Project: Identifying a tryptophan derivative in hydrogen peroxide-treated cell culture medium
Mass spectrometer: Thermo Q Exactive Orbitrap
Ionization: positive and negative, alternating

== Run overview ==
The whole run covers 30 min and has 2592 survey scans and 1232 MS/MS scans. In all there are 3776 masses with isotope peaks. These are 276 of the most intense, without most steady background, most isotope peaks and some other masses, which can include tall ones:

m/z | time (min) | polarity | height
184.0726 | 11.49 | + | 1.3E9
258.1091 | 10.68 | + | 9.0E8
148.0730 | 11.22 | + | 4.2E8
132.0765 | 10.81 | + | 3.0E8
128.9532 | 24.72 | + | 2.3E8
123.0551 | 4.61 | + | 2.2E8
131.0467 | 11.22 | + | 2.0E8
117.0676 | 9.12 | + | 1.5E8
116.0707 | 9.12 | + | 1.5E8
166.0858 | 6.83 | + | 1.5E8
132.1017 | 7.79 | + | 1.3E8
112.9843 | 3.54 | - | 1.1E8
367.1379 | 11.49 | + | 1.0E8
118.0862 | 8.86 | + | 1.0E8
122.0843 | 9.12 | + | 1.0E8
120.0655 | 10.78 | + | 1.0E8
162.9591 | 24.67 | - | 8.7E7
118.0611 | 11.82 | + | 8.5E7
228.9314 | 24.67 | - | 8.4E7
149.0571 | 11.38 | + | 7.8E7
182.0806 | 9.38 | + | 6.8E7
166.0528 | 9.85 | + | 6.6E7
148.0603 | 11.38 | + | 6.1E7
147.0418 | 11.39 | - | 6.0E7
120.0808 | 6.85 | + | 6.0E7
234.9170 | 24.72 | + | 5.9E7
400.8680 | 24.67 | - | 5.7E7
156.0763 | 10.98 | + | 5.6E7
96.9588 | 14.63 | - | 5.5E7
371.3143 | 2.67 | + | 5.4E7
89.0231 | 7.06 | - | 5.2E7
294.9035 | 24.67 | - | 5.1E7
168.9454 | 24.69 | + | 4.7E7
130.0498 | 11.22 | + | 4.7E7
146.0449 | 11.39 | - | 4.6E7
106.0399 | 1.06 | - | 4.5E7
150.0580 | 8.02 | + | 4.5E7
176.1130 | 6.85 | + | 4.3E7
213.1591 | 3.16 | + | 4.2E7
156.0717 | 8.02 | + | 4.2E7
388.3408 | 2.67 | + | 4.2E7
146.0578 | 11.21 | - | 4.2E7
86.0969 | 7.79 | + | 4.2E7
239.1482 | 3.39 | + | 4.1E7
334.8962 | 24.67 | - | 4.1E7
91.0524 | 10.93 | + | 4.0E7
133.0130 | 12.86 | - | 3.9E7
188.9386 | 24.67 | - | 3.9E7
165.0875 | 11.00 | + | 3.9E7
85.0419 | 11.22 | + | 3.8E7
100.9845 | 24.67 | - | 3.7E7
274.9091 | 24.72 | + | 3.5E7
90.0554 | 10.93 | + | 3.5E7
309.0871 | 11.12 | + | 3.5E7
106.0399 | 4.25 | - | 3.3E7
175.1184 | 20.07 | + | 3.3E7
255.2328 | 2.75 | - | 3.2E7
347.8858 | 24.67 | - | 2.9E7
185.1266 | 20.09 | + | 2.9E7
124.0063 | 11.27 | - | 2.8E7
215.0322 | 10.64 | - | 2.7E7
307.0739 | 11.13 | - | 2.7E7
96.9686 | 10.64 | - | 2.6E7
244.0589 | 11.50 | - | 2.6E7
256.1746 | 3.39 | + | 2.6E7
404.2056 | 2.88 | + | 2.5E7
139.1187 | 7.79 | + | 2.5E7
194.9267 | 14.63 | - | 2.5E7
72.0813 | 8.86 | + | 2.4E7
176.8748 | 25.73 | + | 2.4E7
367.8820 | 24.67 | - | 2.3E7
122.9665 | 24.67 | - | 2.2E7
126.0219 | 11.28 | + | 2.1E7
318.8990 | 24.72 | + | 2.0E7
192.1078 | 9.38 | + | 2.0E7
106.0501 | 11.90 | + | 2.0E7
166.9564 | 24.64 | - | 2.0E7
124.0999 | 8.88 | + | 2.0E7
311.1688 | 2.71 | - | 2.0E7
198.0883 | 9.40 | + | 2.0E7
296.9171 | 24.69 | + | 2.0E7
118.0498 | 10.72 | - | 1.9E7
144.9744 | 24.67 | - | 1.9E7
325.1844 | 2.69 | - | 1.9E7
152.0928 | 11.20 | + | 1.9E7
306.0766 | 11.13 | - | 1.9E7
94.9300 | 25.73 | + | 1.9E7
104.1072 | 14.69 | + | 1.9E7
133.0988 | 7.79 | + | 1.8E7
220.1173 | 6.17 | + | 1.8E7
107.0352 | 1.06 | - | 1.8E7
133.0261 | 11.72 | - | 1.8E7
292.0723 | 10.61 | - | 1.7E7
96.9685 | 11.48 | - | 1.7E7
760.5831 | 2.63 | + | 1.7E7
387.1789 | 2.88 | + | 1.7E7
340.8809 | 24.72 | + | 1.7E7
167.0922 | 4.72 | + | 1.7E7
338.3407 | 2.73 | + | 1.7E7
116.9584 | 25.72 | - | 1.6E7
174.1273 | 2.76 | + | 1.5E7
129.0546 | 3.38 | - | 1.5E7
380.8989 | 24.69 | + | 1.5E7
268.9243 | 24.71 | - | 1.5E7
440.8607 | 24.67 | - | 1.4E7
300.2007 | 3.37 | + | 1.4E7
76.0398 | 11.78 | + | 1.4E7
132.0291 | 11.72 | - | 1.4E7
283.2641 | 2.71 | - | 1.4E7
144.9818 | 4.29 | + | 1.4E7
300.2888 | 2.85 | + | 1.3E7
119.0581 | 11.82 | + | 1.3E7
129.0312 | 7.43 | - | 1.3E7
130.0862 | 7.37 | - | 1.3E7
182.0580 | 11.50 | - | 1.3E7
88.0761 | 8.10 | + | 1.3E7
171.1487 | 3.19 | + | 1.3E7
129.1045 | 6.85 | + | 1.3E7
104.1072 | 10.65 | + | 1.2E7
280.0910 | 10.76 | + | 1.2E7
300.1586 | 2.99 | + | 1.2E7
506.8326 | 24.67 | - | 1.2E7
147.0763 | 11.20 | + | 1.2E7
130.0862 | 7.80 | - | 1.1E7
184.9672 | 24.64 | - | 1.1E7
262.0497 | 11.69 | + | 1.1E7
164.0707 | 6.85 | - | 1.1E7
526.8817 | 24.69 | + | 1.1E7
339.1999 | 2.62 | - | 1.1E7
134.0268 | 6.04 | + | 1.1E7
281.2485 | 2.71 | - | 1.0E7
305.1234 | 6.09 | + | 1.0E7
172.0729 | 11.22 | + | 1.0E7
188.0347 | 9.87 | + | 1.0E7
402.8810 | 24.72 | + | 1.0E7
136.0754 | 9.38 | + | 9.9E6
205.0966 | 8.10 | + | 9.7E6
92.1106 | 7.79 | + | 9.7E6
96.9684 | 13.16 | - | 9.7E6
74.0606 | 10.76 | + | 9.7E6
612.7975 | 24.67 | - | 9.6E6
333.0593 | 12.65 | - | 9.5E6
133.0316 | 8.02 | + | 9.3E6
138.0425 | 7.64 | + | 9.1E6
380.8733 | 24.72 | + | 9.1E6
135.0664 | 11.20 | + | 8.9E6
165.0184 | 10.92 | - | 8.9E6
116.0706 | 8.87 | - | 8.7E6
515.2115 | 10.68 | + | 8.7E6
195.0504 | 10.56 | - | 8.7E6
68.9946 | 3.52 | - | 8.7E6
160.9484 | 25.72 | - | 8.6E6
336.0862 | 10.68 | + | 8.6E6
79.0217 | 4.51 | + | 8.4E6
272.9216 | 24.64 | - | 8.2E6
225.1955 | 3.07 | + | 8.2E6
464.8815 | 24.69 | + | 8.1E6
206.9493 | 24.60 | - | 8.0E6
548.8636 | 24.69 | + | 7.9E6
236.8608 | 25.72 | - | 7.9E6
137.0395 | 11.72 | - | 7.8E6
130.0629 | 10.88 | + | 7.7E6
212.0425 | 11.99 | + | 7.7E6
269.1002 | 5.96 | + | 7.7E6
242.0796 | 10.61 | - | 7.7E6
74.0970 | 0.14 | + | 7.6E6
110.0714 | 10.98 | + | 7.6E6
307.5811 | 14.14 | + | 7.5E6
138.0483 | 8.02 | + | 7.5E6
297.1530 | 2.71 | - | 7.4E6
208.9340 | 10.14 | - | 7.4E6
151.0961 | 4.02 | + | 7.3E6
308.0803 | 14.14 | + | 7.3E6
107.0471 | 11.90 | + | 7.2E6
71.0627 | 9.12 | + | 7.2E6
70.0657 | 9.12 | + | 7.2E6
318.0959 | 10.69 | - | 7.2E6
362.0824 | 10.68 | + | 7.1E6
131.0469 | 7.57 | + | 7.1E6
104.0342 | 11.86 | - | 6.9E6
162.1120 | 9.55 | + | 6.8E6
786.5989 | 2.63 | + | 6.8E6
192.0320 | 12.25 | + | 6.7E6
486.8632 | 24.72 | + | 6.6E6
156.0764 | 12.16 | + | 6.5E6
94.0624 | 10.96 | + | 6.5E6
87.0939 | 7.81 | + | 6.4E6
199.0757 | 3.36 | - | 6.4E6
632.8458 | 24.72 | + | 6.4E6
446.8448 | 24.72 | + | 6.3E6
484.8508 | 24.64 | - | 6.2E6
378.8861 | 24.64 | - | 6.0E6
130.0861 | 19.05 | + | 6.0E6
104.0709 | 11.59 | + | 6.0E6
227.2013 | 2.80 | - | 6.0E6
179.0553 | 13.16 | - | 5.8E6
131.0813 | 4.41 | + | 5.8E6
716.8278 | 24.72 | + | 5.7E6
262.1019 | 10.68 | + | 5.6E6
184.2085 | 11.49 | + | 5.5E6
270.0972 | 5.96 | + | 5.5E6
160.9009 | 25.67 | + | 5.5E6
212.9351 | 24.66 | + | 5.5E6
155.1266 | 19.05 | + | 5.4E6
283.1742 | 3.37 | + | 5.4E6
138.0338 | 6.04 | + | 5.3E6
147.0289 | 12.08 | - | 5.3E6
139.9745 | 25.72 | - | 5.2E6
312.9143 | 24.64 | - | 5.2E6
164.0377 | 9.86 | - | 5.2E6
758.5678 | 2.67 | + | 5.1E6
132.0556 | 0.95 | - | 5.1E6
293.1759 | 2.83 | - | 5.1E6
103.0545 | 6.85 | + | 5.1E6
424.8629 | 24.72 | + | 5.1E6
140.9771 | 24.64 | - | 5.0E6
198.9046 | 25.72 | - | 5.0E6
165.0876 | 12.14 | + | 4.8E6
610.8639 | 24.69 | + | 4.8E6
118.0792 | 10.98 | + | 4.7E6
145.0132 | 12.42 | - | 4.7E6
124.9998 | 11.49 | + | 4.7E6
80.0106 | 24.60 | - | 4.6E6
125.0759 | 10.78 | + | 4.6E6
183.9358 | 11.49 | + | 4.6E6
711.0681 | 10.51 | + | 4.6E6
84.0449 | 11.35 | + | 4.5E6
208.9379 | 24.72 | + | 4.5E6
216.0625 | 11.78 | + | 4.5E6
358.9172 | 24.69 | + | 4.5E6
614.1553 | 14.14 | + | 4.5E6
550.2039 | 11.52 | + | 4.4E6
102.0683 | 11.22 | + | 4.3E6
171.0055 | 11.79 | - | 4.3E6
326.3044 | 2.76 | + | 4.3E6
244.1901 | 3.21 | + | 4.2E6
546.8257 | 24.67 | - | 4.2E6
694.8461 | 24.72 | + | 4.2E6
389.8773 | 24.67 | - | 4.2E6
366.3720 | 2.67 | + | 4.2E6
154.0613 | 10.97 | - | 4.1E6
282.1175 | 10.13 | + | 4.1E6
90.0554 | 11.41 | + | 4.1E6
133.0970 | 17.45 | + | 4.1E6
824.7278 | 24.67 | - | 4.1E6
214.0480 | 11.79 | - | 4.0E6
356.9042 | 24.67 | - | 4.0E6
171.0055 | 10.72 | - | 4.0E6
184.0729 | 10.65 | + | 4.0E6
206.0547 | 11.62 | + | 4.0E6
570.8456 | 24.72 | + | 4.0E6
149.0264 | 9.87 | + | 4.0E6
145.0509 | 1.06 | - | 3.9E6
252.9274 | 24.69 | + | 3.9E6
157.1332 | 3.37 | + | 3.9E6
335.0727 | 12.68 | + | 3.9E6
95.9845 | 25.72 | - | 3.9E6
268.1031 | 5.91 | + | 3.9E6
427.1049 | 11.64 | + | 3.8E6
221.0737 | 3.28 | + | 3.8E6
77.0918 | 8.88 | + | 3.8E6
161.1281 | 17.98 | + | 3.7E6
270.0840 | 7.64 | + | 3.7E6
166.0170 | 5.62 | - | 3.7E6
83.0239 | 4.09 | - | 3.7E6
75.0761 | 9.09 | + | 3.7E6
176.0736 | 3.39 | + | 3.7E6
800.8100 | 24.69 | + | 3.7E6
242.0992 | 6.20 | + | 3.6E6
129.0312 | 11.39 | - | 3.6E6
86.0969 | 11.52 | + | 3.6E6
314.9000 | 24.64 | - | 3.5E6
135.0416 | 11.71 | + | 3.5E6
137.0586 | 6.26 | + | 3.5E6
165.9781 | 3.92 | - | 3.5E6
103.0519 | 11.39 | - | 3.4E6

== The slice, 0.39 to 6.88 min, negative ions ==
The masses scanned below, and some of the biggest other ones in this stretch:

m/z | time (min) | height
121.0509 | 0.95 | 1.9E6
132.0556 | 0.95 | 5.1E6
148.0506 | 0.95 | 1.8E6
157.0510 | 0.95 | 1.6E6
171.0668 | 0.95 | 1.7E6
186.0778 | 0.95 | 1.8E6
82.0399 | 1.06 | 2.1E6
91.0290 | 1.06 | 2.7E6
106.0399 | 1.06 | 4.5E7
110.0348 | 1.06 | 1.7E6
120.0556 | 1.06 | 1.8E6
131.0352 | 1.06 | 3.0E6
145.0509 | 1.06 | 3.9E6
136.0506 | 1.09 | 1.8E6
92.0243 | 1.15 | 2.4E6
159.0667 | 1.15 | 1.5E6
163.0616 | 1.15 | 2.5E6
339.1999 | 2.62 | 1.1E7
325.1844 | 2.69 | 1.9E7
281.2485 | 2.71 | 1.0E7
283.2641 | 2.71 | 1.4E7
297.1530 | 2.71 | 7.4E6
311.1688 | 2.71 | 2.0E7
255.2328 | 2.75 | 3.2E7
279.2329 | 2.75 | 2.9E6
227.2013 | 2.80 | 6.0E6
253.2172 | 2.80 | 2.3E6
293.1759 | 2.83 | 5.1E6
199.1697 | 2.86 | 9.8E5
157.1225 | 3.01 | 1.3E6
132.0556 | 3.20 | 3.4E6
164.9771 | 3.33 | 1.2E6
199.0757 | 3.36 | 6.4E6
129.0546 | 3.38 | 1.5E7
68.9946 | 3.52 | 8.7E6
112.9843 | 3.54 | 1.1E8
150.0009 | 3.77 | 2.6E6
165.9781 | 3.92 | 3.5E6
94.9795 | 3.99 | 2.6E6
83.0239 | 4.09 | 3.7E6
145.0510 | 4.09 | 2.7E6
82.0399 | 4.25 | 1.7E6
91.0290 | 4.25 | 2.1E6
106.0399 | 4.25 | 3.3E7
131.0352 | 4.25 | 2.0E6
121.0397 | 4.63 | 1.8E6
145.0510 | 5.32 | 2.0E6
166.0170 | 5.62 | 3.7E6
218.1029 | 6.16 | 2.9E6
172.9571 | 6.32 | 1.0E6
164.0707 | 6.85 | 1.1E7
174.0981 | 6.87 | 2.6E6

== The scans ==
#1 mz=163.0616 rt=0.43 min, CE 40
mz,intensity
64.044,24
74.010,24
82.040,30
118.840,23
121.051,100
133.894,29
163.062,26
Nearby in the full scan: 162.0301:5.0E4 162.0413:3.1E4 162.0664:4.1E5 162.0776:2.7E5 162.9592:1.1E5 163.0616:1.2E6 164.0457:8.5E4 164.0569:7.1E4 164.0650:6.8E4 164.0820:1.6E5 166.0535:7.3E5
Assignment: The ion is C7H7N4O-. This scan alone may not settle the call.

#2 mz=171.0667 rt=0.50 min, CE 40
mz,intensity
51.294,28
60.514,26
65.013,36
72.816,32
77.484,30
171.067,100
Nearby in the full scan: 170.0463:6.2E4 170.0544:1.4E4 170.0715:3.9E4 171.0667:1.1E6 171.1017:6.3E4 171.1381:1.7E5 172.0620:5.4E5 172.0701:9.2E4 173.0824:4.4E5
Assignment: The ion is C9H7N4-. This scan alone may not settle the call.

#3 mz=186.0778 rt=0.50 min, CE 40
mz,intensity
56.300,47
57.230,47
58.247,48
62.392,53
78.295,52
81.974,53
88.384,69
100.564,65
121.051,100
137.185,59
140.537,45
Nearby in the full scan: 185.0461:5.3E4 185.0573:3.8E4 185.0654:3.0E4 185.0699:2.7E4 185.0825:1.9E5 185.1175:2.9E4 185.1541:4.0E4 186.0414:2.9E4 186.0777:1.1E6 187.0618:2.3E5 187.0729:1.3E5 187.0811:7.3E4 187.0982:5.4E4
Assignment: The ion is C9H8N5-. This scan alone may not settle the call. Much of the strong signal is not assigned to this ion.

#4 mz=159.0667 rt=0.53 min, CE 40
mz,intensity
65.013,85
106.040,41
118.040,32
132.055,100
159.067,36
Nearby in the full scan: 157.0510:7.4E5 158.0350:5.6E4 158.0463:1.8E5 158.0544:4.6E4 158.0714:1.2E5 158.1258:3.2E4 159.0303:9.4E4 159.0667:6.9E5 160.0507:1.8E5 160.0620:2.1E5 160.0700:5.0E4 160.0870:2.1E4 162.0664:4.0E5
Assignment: Tentative composition C7H11O4-. Much of the strong signal is not assigned to this ion.

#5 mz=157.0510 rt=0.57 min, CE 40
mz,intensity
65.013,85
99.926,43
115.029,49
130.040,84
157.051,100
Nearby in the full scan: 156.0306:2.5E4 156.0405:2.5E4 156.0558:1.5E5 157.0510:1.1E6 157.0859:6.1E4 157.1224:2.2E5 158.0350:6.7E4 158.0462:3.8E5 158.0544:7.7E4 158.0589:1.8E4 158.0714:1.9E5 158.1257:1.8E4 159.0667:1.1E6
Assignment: Tentative composition C8H5N4-. This scan alone may not settle the call.

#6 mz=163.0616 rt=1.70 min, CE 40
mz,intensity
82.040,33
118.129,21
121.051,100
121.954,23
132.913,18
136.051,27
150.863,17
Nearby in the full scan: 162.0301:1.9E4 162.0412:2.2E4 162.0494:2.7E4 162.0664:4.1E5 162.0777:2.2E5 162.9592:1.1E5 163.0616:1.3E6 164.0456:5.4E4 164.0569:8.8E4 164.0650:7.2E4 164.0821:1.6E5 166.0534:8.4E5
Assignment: The ion is C7H7N4O-. This scan alone may not settle the call.

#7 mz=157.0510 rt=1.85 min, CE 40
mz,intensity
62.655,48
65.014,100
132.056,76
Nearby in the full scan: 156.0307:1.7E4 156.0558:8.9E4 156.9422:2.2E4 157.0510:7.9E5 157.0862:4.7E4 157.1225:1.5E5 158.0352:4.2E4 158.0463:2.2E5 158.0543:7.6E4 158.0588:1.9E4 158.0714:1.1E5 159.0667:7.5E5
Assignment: Tentative composition C8H5N4-. This scan alone may not settle the call. Much of the strong signal is not assigned to this ion.

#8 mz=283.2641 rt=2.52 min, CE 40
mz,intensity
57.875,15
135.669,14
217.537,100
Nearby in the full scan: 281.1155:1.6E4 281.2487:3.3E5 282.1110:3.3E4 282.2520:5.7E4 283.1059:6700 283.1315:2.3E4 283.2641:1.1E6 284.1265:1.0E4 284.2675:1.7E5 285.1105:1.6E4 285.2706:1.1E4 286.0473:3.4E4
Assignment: Tentative composition C18H35O2-. This scan alone may not settle the call. Much of the strong signal is not assigned to this ion.

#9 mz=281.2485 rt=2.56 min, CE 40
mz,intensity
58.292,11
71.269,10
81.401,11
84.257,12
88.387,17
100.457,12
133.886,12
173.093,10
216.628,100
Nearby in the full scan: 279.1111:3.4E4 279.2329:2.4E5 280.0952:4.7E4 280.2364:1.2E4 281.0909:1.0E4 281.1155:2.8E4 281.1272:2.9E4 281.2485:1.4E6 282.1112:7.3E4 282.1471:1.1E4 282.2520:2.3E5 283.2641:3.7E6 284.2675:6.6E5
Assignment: Tentative composition C18H33O2-. This scan alone may not settle the call. Much of the strong signal is not assigned to this ion.

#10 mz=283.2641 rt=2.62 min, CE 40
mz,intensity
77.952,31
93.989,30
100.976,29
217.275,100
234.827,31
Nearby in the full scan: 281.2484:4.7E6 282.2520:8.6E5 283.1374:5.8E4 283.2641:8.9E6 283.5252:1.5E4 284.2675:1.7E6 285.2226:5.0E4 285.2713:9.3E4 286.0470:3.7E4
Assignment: Tentative composition C18H35O2-. This scan alone may not settle the call. Much of the strong signal is not assigned to this ion.

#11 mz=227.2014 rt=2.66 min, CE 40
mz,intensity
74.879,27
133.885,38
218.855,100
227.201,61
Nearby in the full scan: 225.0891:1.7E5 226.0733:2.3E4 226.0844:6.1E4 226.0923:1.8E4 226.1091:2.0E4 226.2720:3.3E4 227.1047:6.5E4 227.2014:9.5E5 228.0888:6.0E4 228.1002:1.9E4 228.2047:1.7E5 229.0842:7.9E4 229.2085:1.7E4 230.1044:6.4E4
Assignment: Tentative composition C14H27O2-. Much of the strong signal is not assigned to this ion.

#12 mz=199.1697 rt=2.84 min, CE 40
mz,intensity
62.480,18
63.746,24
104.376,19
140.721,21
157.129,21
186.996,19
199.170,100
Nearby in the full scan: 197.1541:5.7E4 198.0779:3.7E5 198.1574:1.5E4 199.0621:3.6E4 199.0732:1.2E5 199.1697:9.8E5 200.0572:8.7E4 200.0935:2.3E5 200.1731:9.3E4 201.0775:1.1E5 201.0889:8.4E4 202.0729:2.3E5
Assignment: The ion is C12H23O2-. This scan alone may not settle the call. Much of the strong signal is not assigned to this ion.

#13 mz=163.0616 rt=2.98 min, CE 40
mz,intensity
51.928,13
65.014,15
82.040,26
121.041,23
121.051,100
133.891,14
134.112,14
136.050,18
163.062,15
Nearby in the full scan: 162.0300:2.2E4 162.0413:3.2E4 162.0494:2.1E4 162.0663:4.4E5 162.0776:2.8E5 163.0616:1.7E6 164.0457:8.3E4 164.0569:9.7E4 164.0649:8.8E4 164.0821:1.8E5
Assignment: The ion is C7H7N4O-. This scan alone may not settle the call.

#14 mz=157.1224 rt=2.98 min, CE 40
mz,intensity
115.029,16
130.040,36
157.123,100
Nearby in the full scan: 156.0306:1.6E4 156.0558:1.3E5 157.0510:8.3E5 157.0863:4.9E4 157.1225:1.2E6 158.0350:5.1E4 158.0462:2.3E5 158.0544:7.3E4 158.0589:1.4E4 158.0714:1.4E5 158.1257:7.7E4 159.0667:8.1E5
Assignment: The ion is C9H17O2-. This scan alone may not settle the call.

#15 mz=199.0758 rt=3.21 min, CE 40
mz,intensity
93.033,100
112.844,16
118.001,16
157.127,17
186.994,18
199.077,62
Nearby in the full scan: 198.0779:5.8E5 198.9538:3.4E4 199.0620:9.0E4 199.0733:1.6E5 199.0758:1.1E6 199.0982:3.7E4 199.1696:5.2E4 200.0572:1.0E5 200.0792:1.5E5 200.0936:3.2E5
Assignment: Likely formula C13H12O2 ([M-H]-, ion C13H11O2-).

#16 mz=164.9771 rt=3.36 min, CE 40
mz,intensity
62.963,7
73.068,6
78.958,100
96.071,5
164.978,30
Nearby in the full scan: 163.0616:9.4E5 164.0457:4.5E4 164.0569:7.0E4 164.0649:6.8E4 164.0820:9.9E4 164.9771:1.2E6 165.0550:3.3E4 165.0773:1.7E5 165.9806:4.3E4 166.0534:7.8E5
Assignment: Reads as inorganic or metal-containing ion. Estimated probability 0.65.

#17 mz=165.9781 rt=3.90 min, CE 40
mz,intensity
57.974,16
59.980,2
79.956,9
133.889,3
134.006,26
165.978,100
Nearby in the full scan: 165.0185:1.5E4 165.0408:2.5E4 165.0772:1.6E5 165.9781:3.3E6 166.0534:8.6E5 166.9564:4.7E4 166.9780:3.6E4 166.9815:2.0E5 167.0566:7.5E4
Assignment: The ion is C7H4NS2-. This scan alone may not settle the call.

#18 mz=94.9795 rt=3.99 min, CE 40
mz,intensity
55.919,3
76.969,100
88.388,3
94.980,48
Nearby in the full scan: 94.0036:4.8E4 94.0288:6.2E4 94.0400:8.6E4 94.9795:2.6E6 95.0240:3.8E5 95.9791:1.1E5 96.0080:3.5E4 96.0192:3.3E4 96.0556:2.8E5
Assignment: Reads as inorganic or metal-containing ion. This scan alone may not settle the call. Estimated probability 0.78.

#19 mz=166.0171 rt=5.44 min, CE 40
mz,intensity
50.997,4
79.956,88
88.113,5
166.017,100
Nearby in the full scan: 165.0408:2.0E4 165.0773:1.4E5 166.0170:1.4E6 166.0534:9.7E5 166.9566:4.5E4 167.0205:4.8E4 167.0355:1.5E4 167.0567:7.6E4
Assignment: The ion is C4H8NO4S-. This scan alone may not settle the call.

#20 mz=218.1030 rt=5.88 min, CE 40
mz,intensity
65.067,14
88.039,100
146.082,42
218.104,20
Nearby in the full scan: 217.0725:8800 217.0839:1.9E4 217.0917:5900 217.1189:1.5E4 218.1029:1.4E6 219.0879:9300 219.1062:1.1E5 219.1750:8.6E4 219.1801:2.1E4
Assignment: Likely formula C9H17NO5 ([M-H]-, ion C9H16NO5-).

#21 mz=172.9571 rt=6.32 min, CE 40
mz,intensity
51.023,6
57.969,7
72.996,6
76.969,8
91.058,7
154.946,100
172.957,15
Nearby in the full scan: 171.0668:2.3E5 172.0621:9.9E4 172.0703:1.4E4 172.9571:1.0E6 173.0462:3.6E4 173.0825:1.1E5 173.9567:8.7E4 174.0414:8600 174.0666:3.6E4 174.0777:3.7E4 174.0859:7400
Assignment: Reads as inorganic or metal-containing ion. Estimated probability 0.80.

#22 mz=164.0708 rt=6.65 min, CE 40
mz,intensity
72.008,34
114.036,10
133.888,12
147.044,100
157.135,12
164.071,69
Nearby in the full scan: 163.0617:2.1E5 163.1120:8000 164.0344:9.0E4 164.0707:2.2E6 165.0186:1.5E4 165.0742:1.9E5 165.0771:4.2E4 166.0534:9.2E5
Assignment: The ion is C9H10NO2-. This scan alone may not settle the call.

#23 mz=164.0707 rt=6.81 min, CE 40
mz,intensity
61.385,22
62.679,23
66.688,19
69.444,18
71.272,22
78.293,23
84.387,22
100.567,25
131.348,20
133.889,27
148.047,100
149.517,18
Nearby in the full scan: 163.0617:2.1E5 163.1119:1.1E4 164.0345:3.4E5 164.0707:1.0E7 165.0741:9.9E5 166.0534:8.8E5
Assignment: The ion is C9H10NO2-. This scan alone may not settle the call. Much of the strong signal is not assigned to this ion.

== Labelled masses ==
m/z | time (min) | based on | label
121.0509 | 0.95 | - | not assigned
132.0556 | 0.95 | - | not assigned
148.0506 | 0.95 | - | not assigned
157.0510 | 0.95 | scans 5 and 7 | tentatively C8H5N4-
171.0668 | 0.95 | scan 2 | probably C9H7N4-
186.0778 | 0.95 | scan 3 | probably C9H8N5- (the spectrum may be mixed)
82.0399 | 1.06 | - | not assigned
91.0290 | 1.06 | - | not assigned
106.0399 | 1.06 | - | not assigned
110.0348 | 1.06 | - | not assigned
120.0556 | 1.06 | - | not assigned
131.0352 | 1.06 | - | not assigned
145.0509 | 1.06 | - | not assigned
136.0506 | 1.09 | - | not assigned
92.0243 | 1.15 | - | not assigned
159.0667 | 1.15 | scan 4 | tentatively C7H11O4- (the spectrum may be mixed)
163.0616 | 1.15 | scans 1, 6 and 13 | probably C7H7N4O-
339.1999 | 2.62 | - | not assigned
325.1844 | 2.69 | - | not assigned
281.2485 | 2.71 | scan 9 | tentatively C18H33O2- (the spectrum may be mixed)
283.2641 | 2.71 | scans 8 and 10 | tentatively C18H35O2- (the spectrum may be mixed)
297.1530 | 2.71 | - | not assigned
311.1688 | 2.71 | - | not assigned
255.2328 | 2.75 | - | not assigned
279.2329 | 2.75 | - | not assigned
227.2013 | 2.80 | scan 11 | tentatively C14H27O2- (the spectrum may be mixed)
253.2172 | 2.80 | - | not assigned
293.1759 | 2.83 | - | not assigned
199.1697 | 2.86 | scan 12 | probably C12H23O2- (the spectrum may be mixed)
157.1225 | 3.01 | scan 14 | probably C9H17O2-
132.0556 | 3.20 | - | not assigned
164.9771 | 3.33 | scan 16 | probably an inorganic or metal-containing ion
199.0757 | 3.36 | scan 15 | probably C13H12O2 [M-H]-
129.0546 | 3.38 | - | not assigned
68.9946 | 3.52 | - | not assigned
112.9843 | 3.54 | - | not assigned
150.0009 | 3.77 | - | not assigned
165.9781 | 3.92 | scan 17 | probably C7H4NS2-
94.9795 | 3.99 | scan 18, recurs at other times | probably an inorganic or metal-containing ion (perhaps background, or a peak's tail)
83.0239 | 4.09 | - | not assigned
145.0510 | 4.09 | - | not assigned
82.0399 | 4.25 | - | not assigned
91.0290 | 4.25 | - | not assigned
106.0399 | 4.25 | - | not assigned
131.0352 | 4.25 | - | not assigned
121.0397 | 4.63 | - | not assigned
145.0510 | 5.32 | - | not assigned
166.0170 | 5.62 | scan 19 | probably C4H8NO4S-
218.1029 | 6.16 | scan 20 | probably C9H17NO5 [M-H]-
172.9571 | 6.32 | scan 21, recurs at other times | probably an inorganic or metal-containing ion (perhaps background, or a peak's tail)
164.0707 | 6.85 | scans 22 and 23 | probably C9H10NO2-
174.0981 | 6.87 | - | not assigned